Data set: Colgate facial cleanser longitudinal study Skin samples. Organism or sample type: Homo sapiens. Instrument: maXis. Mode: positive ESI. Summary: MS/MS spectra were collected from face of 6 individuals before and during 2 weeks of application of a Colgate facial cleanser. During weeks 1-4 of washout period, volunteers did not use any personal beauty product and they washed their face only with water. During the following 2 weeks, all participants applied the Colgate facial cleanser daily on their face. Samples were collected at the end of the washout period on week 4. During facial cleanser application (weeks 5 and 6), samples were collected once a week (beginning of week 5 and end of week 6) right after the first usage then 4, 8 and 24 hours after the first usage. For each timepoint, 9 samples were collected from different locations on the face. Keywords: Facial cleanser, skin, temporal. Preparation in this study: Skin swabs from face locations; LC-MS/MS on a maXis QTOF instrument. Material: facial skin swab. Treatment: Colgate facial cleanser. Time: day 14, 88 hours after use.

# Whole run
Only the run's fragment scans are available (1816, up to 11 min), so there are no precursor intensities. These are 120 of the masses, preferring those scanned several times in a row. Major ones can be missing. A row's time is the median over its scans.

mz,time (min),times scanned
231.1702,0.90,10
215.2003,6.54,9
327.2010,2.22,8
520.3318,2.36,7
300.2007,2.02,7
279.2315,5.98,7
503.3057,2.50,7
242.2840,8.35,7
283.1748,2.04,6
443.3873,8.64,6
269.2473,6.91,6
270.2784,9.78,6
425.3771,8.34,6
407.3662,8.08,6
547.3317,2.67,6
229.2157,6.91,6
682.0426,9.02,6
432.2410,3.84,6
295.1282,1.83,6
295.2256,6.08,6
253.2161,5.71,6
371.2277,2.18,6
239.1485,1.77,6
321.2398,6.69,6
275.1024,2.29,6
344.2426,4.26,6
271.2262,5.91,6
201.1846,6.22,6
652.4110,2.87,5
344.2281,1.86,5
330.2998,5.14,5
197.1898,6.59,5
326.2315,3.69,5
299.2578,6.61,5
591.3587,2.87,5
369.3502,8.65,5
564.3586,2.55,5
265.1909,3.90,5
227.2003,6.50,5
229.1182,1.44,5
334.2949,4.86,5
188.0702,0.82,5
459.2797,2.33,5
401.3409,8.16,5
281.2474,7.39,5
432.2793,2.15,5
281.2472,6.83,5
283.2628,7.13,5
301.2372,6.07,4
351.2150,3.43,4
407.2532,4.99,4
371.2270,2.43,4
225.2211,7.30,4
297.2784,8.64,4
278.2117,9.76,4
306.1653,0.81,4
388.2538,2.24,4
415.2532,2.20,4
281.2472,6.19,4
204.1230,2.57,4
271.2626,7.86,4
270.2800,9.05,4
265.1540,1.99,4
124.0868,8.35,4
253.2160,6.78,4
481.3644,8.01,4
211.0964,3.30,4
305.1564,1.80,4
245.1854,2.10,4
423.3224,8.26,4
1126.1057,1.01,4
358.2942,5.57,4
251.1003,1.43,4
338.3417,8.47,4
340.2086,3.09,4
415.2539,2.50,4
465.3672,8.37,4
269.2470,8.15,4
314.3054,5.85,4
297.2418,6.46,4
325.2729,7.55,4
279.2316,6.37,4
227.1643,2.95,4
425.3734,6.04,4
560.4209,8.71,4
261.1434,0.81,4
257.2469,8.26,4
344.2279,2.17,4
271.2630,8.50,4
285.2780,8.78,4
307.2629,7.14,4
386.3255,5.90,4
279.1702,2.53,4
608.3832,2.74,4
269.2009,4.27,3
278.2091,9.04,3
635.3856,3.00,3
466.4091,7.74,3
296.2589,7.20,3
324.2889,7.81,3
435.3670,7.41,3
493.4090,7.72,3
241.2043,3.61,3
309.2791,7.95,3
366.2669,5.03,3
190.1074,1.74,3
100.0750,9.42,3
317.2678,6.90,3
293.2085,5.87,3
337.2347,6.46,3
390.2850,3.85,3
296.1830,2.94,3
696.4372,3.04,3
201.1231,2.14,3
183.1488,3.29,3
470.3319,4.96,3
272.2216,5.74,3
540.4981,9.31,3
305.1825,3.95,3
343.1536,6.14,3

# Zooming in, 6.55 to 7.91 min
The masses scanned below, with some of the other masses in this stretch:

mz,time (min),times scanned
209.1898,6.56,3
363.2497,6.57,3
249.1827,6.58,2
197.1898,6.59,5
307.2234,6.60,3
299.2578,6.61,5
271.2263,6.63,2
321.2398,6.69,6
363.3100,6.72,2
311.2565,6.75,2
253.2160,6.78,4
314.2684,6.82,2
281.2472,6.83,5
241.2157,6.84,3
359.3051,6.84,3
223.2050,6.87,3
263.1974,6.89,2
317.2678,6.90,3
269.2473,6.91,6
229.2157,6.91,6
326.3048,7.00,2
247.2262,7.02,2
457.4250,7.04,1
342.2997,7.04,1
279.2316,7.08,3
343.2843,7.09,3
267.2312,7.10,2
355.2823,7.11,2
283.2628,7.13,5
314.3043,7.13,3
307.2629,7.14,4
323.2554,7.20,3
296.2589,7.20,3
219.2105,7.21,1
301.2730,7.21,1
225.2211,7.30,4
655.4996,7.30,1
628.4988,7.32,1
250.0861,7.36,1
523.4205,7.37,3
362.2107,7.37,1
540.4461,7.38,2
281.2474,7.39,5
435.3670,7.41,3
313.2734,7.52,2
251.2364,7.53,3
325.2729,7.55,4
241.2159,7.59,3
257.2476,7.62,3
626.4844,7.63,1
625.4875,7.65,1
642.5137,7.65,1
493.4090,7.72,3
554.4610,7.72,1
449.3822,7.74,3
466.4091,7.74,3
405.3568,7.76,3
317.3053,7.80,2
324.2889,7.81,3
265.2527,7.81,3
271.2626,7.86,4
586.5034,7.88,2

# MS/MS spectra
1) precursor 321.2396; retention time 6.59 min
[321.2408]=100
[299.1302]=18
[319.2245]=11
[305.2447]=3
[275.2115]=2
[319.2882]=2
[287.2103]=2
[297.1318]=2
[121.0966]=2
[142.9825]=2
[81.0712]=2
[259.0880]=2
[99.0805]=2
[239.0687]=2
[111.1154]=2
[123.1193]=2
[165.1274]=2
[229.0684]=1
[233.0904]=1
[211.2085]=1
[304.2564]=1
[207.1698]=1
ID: Tentative composition C20H33O3+. This scan alone may not settle the call.

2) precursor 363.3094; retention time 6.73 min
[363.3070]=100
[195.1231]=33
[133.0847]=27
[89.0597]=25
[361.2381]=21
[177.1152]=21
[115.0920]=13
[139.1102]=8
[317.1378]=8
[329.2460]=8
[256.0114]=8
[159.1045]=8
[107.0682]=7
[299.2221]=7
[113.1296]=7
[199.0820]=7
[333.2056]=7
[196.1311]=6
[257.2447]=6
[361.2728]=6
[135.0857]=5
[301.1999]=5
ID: [M+H]+ of C20H42O5; probably 3,6,9,12-Tetraoxatetracosan-1-ol, CCCCCCCCCCCCOCCOCCOCCOCCO or a near isomer.

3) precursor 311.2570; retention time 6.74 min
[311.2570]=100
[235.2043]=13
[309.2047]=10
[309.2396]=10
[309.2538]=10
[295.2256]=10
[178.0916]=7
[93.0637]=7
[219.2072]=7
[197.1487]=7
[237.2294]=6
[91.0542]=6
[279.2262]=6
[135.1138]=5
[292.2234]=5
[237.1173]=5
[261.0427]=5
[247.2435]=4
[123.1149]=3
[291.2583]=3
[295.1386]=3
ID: Ion C19H35O3+, likely [M+H]+ of C19H34O3; structure open.

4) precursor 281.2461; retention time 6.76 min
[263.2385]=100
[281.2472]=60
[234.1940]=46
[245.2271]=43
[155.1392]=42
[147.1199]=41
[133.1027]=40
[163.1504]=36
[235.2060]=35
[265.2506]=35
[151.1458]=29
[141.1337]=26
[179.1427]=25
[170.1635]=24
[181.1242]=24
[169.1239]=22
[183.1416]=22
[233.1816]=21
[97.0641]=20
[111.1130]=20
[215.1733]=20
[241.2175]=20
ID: Tentative composition C18H33O2+. Much of the strong signal is not assigned to this ion.

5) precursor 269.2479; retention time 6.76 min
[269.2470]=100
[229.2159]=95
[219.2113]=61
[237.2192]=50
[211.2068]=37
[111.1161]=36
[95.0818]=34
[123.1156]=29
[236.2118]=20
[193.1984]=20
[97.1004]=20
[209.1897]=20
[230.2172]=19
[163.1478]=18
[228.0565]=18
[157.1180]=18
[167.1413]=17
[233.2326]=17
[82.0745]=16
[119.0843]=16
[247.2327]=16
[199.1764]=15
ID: Tentative composition C17H33O2+. (p = 0.86).
Peak assignments: m/z 269.2470 precursor | m/z 237.2192 C16H29O+ | m/z 229.2159 C14H29O2+ | m/z 219.2113 C16H27+ | m/z 211.2068 C14H27O+ | m/z 209.1897 C14H25O+ | m/z 123.1156 C9H15+ | m/z 119.0843 C9H11+ | m/z 111.1161 C8H15+ | m/z 97.1004 C7H13+

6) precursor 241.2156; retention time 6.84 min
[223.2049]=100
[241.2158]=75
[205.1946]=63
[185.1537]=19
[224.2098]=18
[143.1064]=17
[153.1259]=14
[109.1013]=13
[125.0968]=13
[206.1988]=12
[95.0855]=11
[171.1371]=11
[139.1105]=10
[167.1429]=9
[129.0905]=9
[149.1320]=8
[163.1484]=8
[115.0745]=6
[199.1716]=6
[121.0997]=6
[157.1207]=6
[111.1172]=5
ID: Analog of delta-Tridecalactone (CCCCCCCCC1CCCC(=O)O1); mass difference +28.0313, +C2H4. 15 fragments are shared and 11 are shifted. Ion C15H29O2+, neutral C15H28O2. The scaffold is a hypothesis.
Peak assignments: m/z 241.2158 precursor | m/z 223.2049 C15H27O+ | m/z 205.1946 C15H25+ | m/z 185.1537 C11H21O2+ | m/z 171.1371 C10H19O2+ | m/z 167.1429 C11H19O+ | m/z 163.1484 C12H19+ | m/z 157.1207 C9H17O2+ | m/z 153.1259 C10H17O+ | m/z 143.1064 C8H15O2+ | m/z 139.1105 C9H15O+ | m/z 129.0905 C7H13O2+ | m/z 125.0968 C8H13O+ | m/z 121.0997 C9H13+ | m/z 115.0745 C6H11O2+ | m/z 111.1172 C8H15+ | m/z 109.1013 C8H13+ | m/z 95.0855 C7H11+

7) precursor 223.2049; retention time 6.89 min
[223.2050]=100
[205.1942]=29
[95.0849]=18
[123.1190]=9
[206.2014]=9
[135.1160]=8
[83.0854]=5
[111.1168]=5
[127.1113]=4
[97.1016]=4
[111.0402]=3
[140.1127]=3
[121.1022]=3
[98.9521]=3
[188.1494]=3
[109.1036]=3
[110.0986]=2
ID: Ion formula C15H27O+; adduct and structure open. (p = 1.00).
Peak assignments: m/z 223.2050 precursor | m/z 205.1942 C15H25+ | m/z 135.1160 C10H15+ | m/z 127.1113 C8H15O+ | m/z 121.1022 C9H13+ | m/z 111.1168 C8H15+ | m/z 97.1016 C7H13+ | m/z 95.0849 C7H11+ | m/z 83.0854 C6H11+

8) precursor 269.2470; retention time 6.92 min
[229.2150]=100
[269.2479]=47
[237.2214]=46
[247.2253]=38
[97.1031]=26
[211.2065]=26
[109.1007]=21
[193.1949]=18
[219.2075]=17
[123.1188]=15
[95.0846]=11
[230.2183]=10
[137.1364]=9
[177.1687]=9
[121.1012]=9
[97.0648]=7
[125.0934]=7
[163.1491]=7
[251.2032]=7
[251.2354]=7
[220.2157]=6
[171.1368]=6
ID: Ion formula C17H33O2+; adduct and structure open. (p = 0.93).
Peak assignments: m/z 269.2479 precursor | m/z 251.2354 C17H31O+ | m/z 237.2214 C16H29O+ | m/z 229.2150 C14H29O2+ | m/z 211.2065 C14H27O+ | m/z 193.1949 C14H25+ | m/z 171.1368 C10H19O2+ | m/z 121.1012 C9H13+ | m/z 109.1007 C8H13+ | m/z 97.0648 C6H9O+ | m/z 95.0846 C7H11+

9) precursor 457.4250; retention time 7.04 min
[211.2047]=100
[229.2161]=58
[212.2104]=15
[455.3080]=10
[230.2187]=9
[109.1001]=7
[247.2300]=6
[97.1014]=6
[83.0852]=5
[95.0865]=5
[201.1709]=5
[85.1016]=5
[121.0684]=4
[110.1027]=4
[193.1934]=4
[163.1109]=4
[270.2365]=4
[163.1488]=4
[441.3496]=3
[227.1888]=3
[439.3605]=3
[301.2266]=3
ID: Ion formula C28H57O4+; adduct and structure open. (p = 0.99).
Peak assignments: m/z 229.2161 C14H29O2+ | m/z 211.2047 C14H27O+ | m/z 193.1934 C14H25+ | m/z 163.1109 C11H15O+ | m/z 109.1001 C8H13+ | m/z 97.1014 C7H13+ | m/z 95.0865 C7H11+ | m/z 85.1016 C6H13+ | m/z 83.0852 C6H11+

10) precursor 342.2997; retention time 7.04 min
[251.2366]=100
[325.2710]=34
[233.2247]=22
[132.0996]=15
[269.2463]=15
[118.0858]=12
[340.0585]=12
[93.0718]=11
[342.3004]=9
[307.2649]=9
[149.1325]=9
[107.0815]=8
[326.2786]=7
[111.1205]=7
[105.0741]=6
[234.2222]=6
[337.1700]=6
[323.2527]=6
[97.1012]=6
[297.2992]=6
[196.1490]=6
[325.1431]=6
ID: Ion formula C20H40NO3+; adduct and structure open. (p = 0.99).
Peak assignments: m/z 342.3004 precursor | m/z 325.2710 C20H37O3+ | m/z 307.2649 C20H35O2+ | m/z 269.2463 C17H33O2+ | m/z 251.2366 C17H31O+ | m/z 233.2247 C17H29+ | m/z 149.1325 C11H17+ | m/z 97.1012 C7H13+

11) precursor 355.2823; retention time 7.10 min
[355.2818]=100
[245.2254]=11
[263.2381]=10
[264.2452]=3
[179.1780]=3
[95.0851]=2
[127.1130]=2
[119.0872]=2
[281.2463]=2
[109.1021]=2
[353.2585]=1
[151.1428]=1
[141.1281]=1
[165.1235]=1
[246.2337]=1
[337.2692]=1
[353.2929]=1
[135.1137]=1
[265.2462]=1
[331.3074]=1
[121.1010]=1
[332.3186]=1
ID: Ion formula C21H39O4+; adduct and structure open. (p = 1.00).
Peak assignments: m/z 355.2818 precursor | m/z 281.2463 C18H33O2+ | m/z 263.2381 C18H31O+ | m/z 245.2254 C18H29+ | m/z 179.1780 C13H23+ | m/z 141.1281 C9H17O+ | m/z 121.1010 C9H13+ | m/z 109.1021 C8H13+ | m/z 95.0851 C7H11+

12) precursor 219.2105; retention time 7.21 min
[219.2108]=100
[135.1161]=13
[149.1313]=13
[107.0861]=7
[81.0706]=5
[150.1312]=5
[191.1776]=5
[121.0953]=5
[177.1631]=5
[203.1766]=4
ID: Ion formula C16H27+; adduct and structure open. (p = 0.98).
Peak assignments: m/z 219.2108 precursor | m/z 191.1776 C14H23+ | m/z 177.1631 C13H21+ | m/z 149.1313 C11H17+ | m/z 135.1161 C10H15+ | m/z 107.0861 C8H11+ | m/z 81.0706 C6H9+

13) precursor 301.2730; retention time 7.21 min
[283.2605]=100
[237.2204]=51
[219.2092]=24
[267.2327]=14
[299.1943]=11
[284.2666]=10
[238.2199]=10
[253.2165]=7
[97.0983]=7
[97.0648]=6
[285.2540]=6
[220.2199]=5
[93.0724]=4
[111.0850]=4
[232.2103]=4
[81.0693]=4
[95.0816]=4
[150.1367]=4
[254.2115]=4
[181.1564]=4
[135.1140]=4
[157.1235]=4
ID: Ion C18H37O3+, likely [M+H]+ of C18H36O3; structure open. (p = 0.92). Class: Fatty Acyls.
Peak assignments: m/z 283.2605 C18H35O2+ | m/z 267.2327 C17H31O2+ | m/z 253.2165 C16H29O2+ | m/z 237.2204 C16H29O+ | m/z 219.2092 C16H27+ | m/z 97.0648 C6H9O+ | m/z 81.0693 C6H9+
Structure candidates for C18H36O3 [M+H]+, most likely first: 6% ethyl 16-hydroxyhexadecanoate, CCOC(=O)CCCCCCCCCCCCCCCO | 5% ethyl 3-hydroxyhexadecanoate, CCCCCCCCCCCCCC(O)CC(=O)OCC | 89% other

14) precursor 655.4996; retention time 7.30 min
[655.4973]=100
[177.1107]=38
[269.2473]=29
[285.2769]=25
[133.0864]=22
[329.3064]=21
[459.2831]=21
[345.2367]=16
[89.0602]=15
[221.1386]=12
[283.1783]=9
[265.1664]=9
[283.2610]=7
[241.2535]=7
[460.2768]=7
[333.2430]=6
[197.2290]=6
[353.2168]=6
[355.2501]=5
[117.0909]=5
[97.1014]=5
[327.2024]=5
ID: Ion C34H71O11+, likely [M+H]+ of C34H70O11; structure open. (p = 0.90).
Peak assignments: m/z 655.4973 precursor | m/z 459.2831 C20H43O11+ | m/z 355.2501 C20H35O5+ | m/z 353.2168 C16H33O8+ | m/z 333.2430 C21H33O3+ | m/z 329.3064 C20H41O3+ | m/z 327.2024 C14H31O8+ | m/z 285.2769 C18H37O2+ | m/z 283.2610 C18H35O2+ | m/z 269.2473 C17H33O2+ | m/z 241.2535 C16H33O+ | m/z 221.1386 C10H21O5+ | m/z 177.1107 C8H17O4+ | m/z 133.0864 C6H13O3+ | m/z 117.0909 C6H13O2+ | m/z 97.1014 C7H13+ | m/z 89.0602 C4H9O2+
Structure candidates for C34H70O11 [M+H]+, most likely first: 47% CCCCCCCCCCCCCCOCCOCCOCCOCCOCCOCCOCCOCCOCCOCCO | 53% other

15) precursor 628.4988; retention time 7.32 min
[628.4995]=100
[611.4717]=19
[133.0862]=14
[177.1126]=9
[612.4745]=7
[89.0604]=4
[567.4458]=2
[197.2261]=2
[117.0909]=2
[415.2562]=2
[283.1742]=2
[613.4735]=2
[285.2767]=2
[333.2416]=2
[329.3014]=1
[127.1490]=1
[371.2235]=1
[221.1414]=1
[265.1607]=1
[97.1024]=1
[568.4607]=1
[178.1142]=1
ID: Ion C32H70NO10+, likely [M+NH4]+ of C32H66O10; structure open. (p = 0.96). Class: Organooxygen compounds.
Peak assignments: m/z 628.4995 precursor | m/z 611.4717 C32H67O10+ | m/z 567.4458 C30H63O9+ | m/z 415.2562 C18H39O10+ | m/z 333.2416 C21H33O3+ | m/z 285.2767 C18H37O2+ | m/z 283.1742 C12H27O7+ | m/z 197.2261 C14H29+ | m/z 177.1126 C8H17O4+ | m/z 133.0862 C6H13O3+ | m/z 127.1490 C9H19+ | m/z 117.0909 C6H13O2+ | m/z 89.0604 C4H9O2+
Structure candidates for C32H66O10 [M+NH4]+, most likely first: 47% CCCCCCCCCCCCCCOCCOCCOCCOCCOCCOCCOCCOCCOCCO | 53% other

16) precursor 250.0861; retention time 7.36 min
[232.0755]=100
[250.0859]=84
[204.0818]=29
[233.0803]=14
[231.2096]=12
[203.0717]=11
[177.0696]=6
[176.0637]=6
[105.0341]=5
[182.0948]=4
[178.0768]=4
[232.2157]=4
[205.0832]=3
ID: Ion formula C16H12NO2+; adduct and structure open. (p = 1.00).
Peak assignments: m/z 250.0859 precursor | m/z 232.0755 C16H10NO+ | m/z 204.0818 C15H10N+ | m/z 177.0696 C14H9+ | m/z 105.0341 C7H5O+

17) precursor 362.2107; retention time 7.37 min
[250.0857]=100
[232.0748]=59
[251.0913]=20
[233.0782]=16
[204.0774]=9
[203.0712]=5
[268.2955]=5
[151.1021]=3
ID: Octocrylene, C24H27NO2, [M+H]+, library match (level 2). SMILES c1(C(=C(C#N)C(=O)OCC(CC)CCCC)c2ccccc2)ccccc1. Class: Benzene and substituted derivatives.
Peak assignments: m/z 250.0857 C16H12NO2+ from *OC(=O)C(C#N)=C(c1ccccc1)c1ccccc1 | m/z 232.0748 C16H10NO+ from *C(=O)C(C#N)=C(c1ccccc1)c1ccccc1

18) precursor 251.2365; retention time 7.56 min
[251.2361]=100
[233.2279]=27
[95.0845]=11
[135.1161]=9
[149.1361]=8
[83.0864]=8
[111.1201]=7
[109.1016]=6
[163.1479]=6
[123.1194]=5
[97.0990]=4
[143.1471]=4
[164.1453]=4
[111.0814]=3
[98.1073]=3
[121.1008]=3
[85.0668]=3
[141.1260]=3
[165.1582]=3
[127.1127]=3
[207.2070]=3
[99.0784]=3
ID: Ion formula C17H31O+; adduct and structure open. (p = 1.00).
Peak assignments: m/z 251.2361 precursor | m/z 233.2279 C17H29+ | m/z 163.1479 C12H19+ | m/z 141.1260 C9H17O+ | m/z 135.1161 C10H15+ | m/z 127.1127 C8H15O+ | m/z 121.1008 C9H13+ | m/z 111.0814 C7H11O+ | m/z 109.1016 C8H13+ | m/z 95.0845 C7H11+ | m/z 83.0864 C6H11+

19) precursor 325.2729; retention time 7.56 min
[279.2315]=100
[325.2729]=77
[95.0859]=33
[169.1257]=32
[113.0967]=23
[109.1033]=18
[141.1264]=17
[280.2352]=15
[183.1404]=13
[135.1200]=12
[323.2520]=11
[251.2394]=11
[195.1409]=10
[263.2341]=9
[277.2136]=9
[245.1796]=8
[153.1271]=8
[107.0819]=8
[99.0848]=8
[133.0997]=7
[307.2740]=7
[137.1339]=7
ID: Ion formula C20H37O3+; adduct and structure open. (p = 0.94).
Peak assignments: m/z 325.2729 precursor | m/z 279.2315 C18H31O2+ | m/z 277.2136 C18H29O2+ | m/z 153.1271 C10H17O+ | m/z 141.1264 C9H17O+ | m/z 133.0997 C10H13+ | m/z 113.0967 C7H13O+ | m/z 95.0859 C7H11+

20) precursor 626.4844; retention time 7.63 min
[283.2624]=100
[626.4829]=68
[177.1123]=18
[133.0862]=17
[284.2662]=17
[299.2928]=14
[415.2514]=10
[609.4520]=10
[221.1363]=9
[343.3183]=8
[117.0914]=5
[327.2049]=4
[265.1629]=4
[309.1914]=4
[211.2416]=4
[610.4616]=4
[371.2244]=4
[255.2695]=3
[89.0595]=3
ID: [M+NH4]+ of C32H64O10; a weak lead is CCCCCCCCCCCCCCCC(=O)OCCOCCOCCOCCOCCOCCOCCOCCO or something close to it. This scan alone may not settle the call. (p = 0.62).
Peak assignments: m/z 626.4829 precursor | m/z 609.4520 C32H65O10+ | m/z 415.2514 C18H39O10+ | m/z 343.3183 C21H43O3+ | m/z 299.2928 C19H39O2+ | m/z 283.2624 C18H35O2+ | m/z 265.1629 C12H25O6+ | m/z 221.1363 C10H21O5+ | m/z 177.1123 C8H17O4+ | m/z 133.0862 C6H13O3+ | m/z 117.0914 C6H13O2+

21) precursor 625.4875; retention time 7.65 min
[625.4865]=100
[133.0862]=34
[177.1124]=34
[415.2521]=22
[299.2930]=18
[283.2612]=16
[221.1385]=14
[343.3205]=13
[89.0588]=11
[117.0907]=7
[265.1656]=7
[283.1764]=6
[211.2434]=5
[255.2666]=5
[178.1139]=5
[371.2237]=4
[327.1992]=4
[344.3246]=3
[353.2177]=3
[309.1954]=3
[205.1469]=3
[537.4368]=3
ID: [M+H]+ of C33H68O10; a weak lead is CCCCCCCCCCCCCCCOCCOCCOCCOCCOCCOCCOCCOCCOCCO or something close to it. (p = 0.51). Class: Organooxygen compounds.
Peak assignments: m/z 625.4865 precursor | m/z 537.4368 C29H61O8+ | m/z 415.2521 C18H39O10+ | m/z 353.2177 C16H33O8+ | m/z 343.3205 C21H43O3+ | m/z 327.1992 C14H31O8+ | m/z 299.2930 C19H39O2+ | m/z 283.2612 C18H35O2+ | m/z 283.1764 C12H27O7+ | m/z 265.1656 C12H25O6+ | m/z 255.2666 C17H35O+ | m/z 221.1385 C10H21O5+ | m/z 211.2434 C15H31+ | m/z 177.1124 C8H17O4+ | m/z 133.0862 C6H13O3+ | m/z 117.0907 C6H13O2+ | m/z 89.0588 C4H9O2+
Structure candidates for C33H68O10 [M+H]+, most likely first: 34% CCCCCCCCCCCCCCCOCCOCCOCCOCCOCCOCCOCCOCCOCCO | 66% other

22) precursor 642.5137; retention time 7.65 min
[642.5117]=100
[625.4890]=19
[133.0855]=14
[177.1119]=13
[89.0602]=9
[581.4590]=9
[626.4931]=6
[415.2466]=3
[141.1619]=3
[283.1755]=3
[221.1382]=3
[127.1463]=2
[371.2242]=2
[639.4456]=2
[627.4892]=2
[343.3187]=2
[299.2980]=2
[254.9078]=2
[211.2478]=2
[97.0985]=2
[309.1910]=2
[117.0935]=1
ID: Elutes with scan 21, and together they fit one molecule, C33H68O10, as [M+H]+ there and [M+NH4]+ here. The ion is then C33H72NO10+.
Peak assignments: m/z 642.5117 precursor | m/z 625.4890 C33H69O10+ | m/z 581.4590 C31H65O9+ | m/z 371.2242 C16H35O9+ | m/z 343.3187 C21H43O3+ | m/z 309.1910 C14H29O7+ | m/z 283.1755 C12H27O7+ | m/z 221.1382 C10H21O5+ | m/z 177.1119 C8H17O4+ | m/z 133.0855 C6H13O3+ | m/z 89.0602 C4H9O2+
Structure candidates for C33H68O10 [M+NH4]+, most likely first: 28% CCCCCCCCCCCCCCCOCCOCCOCCOCCOCCOCCOCCOCCOCCO | 72% other

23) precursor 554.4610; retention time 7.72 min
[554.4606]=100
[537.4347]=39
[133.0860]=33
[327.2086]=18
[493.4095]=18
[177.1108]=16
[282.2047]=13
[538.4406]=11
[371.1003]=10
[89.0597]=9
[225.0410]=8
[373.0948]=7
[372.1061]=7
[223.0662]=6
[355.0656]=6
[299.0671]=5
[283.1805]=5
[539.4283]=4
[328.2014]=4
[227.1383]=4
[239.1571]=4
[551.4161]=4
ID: Ion formula C29H64NO8+; adduct and structure open. Another ion of the same compound would help confirm this. (p = 0.91).
Peak assignments: m/z 554.4606 precursor | m/z 537.4347 C29H61O8+ | m/z 493.4095 C27H57O7+ | m/z 282.2047 C16H28NO3+

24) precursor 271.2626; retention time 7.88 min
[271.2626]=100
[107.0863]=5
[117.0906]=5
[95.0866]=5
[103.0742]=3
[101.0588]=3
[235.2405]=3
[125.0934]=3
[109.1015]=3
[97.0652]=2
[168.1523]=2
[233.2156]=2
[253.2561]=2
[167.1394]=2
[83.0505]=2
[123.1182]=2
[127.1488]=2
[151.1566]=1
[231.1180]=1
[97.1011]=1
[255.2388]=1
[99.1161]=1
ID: Ion formula C17H35O2+; adduct and structure open. (p = 1.00).
Peak assignments: m/z 271.2626 precursor | m/z 235.2405 C17H31+ | m/z 127.1488 C9H19+ | m/z 117.0906 C6H13O2+ | m/z 109.1015 C8H13+ | m/z 107.0863 C8H11+ | m/z 103.0742 C5H11O2+ | m/z 101.0588 C5H9O2+ | m/z 99.1161 C7H15+ | m/z 97.1011 C7H13+ | m/z 97.0652 C6H9O+ | m/z 95.0866 C7H11+
Structure candidates for C17H34O2 [M+H]+, most likely first: 34% Methyl hexadecanoate, CCCCCCCCCCCCCCCC(=O)OC | 66% other

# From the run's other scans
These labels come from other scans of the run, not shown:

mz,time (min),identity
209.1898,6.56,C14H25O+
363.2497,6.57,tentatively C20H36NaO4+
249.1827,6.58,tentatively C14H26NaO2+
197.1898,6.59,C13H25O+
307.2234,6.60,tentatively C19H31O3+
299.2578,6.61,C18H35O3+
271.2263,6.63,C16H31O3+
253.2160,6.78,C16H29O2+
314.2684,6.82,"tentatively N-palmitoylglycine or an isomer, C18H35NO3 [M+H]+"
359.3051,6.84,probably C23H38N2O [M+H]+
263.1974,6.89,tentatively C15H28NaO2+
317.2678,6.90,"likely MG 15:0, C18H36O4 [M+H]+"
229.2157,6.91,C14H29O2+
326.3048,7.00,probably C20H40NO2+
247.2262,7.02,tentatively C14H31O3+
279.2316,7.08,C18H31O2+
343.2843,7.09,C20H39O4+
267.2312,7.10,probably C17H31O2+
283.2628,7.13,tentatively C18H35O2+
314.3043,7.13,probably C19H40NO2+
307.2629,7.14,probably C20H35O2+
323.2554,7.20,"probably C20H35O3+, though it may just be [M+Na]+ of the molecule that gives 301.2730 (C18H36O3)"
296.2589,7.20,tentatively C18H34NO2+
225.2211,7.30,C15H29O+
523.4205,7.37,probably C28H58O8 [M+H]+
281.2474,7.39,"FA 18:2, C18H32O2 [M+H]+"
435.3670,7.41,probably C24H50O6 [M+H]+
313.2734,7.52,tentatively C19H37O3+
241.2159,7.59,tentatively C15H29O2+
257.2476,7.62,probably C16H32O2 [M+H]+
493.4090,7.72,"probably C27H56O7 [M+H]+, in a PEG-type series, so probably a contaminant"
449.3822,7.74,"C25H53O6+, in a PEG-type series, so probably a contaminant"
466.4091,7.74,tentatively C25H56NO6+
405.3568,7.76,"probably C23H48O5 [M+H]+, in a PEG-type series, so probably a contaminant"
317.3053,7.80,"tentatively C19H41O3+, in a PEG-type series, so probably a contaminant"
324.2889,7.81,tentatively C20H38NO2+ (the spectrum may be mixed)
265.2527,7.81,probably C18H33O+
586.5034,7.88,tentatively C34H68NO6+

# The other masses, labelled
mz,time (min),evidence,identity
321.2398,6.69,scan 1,tentatively C20H33O3+
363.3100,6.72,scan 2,"likely 3,6,9,12-Tetraoxatetracosan-1-ol or an isomer, C20H42O5 [M+H]+, usually a lab contaminant"
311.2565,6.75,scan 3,probably C19H34O3 [M+H]+
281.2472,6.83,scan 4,tentatively C18H33O2+ (the spectrum may be mixed)
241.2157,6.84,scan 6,C15H29O2+
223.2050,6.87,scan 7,C15H27O+
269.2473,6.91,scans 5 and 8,tentatively C17H33O2+
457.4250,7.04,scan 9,C28H57O4+
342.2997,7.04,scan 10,C20H40NO3+
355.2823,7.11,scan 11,C21H39O4+
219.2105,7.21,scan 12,C16H27+
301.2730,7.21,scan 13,probably C18H36O3 [M+H]+
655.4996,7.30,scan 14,probably C34H70O11 [M+H]+
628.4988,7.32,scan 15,probably C32H66O10 [M+NH4]+
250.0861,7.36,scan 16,C16H12NO2+
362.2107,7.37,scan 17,"putatively Octocrylene, C24H27NO2 [M+H]+, usually a lab contaminant"
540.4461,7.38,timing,probably [M+NH4]+ of the molecule that gives 523.4205 (C28H58O8)
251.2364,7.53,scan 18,C17H31O+
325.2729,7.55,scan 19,C20H37O3+
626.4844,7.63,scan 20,"tentatively CCCCCCCCCCCCCCCC(=O)OCCOCCOCCOCCOCCOCCOCCOCCO or an isomer, C32H64O10 [M+NH4]+, usually a lab contaminant"
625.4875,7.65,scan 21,"tentatively CCCCCCCCCCCCCCCOCCOCCOCCOCCOCCOCCOCCOCCOCCO or an isomer, C33H68O10 [M+H]+, usually a lab contaminant"
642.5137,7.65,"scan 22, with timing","probably [M+NH4]+ of the molecule that gives 625.4875 (tentatively CCCCCCCCCCCCCCCOCCOCCOCCOCCOCCOCCOCCOCCOCCO or an isomer), usually a lab contaminant"
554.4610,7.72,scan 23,probably C29H64NO8+
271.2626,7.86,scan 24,C17H35O2+

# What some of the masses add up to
- At 7.37 min, 2 masses probably come from one molecule, C28H58O8: 523.4205 [M+H]+ and 540.4461 [M+NH4]+.
- At 7.65 min, 2 masses probably come from one molecule, tentatively CCCCCCCCCCCCCCCOCCOCCOCCOCCOCCOCCOCCOCCOCCO or an isomer (C33H68O10), usually a lab contaminant: 625.4875 [M+H]+ and 642.5137 [M+NH4]+.